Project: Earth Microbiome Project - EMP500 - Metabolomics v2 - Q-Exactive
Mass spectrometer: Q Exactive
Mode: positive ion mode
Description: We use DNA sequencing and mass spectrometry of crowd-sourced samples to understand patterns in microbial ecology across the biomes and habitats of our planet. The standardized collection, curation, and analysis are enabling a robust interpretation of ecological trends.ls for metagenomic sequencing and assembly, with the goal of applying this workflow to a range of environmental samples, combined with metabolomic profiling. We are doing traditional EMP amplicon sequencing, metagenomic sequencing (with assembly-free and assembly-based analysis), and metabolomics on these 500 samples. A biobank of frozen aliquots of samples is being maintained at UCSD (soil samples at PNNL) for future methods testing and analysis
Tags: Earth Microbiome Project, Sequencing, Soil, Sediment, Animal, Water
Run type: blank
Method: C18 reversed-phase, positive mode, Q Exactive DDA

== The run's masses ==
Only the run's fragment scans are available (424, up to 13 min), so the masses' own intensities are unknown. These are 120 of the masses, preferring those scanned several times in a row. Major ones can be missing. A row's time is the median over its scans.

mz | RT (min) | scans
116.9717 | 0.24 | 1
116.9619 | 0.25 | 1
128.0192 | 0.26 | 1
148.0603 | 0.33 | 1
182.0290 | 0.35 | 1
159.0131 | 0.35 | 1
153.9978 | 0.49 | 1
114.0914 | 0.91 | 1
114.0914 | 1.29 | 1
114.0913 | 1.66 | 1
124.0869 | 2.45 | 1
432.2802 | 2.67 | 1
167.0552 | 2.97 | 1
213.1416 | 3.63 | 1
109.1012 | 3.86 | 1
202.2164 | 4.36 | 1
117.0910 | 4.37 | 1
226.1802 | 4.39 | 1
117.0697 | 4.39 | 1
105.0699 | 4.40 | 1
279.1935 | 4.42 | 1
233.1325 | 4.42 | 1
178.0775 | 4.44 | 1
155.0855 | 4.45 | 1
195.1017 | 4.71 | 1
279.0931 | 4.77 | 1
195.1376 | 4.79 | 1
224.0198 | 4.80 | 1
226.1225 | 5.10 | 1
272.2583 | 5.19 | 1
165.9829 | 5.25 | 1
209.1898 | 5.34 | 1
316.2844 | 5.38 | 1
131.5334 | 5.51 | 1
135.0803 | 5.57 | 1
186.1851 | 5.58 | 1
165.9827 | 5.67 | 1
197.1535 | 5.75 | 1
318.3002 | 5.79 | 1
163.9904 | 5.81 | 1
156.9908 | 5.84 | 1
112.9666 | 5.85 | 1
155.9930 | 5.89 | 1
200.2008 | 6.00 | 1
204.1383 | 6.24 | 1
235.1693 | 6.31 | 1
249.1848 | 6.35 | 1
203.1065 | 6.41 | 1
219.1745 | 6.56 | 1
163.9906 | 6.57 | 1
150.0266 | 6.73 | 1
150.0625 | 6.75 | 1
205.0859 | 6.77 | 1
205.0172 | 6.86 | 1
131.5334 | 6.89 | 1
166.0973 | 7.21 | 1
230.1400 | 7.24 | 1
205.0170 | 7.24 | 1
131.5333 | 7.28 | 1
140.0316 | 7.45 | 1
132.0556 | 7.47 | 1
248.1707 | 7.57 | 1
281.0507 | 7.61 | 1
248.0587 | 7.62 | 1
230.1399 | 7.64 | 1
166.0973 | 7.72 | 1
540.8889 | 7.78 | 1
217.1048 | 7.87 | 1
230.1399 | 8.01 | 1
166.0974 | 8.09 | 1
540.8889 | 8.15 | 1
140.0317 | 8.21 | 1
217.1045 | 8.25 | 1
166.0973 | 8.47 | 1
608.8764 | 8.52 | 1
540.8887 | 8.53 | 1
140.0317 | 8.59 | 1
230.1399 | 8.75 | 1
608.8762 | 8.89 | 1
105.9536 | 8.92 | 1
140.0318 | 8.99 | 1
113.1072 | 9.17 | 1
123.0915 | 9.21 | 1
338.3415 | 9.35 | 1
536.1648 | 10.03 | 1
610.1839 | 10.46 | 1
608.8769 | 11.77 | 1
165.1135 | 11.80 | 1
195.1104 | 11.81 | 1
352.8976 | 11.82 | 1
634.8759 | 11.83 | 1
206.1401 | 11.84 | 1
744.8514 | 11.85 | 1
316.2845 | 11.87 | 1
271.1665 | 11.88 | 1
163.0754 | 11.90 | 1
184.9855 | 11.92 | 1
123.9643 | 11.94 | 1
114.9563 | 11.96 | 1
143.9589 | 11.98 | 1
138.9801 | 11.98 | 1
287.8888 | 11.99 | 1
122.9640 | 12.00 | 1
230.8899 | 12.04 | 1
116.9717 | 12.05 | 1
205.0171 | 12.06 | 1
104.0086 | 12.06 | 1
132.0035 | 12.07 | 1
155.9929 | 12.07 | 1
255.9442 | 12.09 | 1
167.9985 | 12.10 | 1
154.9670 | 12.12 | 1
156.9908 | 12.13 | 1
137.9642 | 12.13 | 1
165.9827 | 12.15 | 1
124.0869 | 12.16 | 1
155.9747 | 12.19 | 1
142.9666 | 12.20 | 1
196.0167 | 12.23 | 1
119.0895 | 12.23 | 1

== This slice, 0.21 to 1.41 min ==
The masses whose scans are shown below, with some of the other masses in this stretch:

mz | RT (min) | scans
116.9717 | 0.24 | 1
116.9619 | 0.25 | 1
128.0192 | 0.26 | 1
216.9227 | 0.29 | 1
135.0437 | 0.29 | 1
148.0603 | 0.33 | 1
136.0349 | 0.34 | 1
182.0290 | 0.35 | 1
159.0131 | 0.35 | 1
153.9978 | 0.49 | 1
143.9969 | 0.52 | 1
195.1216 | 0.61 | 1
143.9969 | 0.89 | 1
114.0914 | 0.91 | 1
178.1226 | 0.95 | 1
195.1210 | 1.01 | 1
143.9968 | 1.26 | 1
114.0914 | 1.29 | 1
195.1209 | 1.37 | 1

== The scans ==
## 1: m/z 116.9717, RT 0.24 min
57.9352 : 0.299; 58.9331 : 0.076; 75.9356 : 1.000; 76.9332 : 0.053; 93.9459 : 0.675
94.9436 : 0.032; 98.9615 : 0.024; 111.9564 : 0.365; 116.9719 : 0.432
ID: Reads as inorganic or metal-containing ion.

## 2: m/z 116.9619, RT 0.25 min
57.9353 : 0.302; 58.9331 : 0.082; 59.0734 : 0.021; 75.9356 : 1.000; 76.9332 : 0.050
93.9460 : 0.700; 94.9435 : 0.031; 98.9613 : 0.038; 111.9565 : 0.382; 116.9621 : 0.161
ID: Reads as inorganic or metal-containing ion.

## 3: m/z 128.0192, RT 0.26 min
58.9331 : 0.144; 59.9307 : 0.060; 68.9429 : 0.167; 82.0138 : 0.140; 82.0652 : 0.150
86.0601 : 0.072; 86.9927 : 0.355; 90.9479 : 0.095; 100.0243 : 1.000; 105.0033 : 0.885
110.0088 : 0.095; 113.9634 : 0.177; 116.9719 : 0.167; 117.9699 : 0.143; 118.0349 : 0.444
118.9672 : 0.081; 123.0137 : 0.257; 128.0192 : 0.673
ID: Reads as magnesium adduct ion (MgC3H6NO3+).

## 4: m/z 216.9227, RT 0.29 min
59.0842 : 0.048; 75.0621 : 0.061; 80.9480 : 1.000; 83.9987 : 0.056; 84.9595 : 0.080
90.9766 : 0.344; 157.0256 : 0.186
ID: Reads as salt cluster ion (C2H2O4ClNa4+).

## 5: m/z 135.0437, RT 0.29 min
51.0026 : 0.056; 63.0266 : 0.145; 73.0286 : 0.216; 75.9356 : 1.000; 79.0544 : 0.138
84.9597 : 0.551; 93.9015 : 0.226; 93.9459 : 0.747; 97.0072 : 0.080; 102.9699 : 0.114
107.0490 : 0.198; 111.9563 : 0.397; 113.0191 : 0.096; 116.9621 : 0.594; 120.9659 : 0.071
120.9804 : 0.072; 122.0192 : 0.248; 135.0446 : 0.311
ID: Tentative composition C8H7O2+. This scan alone may not settle the call. Some main peaks are unassigned, so the spectrum may be mixed.

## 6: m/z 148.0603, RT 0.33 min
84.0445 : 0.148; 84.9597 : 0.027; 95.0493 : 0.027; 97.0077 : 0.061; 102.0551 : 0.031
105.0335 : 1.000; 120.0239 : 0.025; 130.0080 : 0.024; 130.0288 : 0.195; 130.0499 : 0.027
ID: Ion formula C5H10NO4+; adduct and structure open. Some main peaks are unassigned, so the spectrum may be mixed.

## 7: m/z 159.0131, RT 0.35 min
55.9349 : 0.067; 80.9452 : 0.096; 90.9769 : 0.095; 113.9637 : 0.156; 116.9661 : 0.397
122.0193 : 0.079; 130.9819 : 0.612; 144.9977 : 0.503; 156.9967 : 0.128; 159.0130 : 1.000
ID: Reads as inorganic or metal-containing ion.

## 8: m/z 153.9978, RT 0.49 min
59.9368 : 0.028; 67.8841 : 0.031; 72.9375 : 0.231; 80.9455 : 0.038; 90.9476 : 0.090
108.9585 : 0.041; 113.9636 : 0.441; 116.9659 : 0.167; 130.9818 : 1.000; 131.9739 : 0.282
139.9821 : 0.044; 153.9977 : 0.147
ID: Reads as inorganic or metal-containing ion.

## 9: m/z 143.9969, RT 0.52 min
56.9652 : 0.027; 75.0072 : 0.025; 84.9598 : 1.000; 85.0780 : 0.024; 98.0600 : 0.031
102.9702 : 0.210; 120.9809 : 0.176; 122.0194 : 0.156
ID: Reads as inorganic or metal-containing ion.

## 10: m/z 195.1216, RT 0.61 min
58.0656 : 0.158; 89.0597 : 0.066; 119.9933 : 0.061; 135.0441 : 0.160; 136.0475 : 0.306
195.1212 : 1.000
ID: Tentatively Acetylagmatine, CC(=O)NCCCCNC(=N)N (C7H16N4O, [M+Na]+). This ion alone may not settle the call.

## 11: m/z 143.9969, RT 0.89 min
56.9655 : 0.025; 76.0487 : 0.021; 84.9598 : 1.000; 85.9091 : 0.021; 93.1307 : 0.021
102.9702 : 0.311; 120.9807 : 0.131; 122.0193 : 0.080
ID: Reads as inorganic or metal-containing ion.

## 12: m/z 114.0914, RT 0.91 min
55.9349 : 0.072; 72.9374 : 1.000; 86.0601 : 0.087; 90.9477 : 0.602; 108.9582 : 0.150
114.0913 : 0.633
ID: Tentative composition C6H12NO+. Some main peaks are unassigned, so the spectrum may be mixed.

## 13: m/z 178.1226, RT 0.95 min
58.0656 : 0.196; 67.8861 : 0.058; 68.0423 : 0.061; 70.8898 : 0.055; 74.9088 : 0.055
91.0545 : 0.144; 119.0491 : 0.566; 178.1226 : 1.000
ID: Peaks explained: 119.0491 C8H7O+, 58.0656 C3H8N+. Ion formula C11H16NO+; adduct and structure open.
Ranked candidates for C11H16NO [M]+:
  (3-formylphenyl)methyl-trimethylazanium, C[N+](C)(C)Cc1cccc(C=O)c1 (0.34)
  (2-formylphenyl)methyl-trimethylazanium, C[N+](C)(C)Cc1ccccc1C=O (0.27)
  trimethyl(phenacyl)azanium, C[N+](C)(C)CC(=O)c1ccccc1 (0.16)
  (4-formylphenyl)methyl-trimethylazanium, C[N+](C)(C)Cc1ccc(C=O)cc1 (0.04)
  not listed (0.19)

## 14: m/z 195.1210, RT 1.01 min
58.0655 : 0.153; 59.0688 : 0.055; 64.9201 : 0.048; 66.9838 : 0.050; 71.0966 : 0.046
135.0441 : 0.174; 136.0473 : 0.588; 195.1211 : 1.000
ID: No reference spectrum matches. No confident formula. Neutral losses: C3H9N to 136.0473.

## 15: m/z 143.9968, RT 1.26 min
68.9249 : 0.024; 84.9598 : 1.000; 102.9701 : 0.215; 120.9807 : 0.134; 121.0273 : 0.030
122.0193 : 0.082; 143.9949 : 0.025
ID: Reads as inorganic or metal-containing ion.

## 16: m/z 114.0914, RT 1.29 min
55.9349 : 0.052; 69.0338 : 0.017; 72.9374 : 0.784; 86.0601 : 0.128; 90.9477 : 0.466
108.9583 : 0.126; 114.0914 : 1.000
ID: Tentative composition C6H12NO+. Some main peaks are unassigned, so the spectrum may be mixed.

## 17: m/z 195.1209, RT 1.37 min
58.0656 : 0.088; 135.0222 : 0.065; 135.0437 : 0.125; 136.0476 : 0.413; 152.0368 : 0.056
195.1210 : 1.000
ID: Tentative composition C11H16NO2+. The selected precursor is its M+1 isotope peak.

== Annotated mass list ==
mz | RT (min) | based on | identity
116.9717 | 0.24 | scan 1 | probably an inorganic or metal-containing ion
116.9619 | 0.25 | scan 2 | probably an inorganic or metal-containing ion
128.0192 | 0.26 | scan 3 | probably a magnesium adduct ion
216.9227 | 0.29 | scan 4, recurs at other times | probably a salt cluster ion (perhaps background, or a peak's tail)
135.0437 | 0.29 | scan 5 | tentatively C8H7O2+ (the spectrum may be mixed)
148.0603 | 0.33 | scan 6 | probably C5H10NO4+ (the spectrum may be mixed)
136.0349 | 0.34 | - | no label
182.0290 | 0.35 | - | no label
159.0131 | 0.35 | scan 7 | probably an inorganic or metal-containing ion
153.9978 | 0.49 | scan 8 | probably an inorganic or metal-containing ion
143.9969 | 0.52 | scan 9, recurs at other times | probably an inorganic or metal-containing ion (perhaps background, or a peak's tail)
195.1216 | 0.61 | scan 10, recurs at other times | tentatively Acetylagmatine, C7H16N4O [M+Na]+ (perhaps background, or a peak's tail)
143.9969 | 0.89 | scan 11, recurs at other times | probably an inorganic or metal-containing ion (perhaps background, or a peak's tail)
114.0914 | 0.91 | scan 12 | tentatively C6H12NO+ (the spectrum may be mixed)
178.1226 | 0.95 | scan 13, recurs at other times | C11H16NO+ (perhaps background, or a peak's tail)
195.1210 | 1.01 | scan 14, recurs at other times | no label (perhaps background, or a peak's tail)
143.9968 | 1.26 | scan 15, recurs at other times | probably an inorganic or metal-containing ion (perhaps background, or a peak's tail)
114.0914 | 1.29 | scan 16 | tentatively C6H12NO+ (the spectrum may be mixed)
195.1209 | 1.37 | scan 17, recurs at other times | perhaps an isotope peak of C11H16NO2+ (perhaps background, or a peak's tail)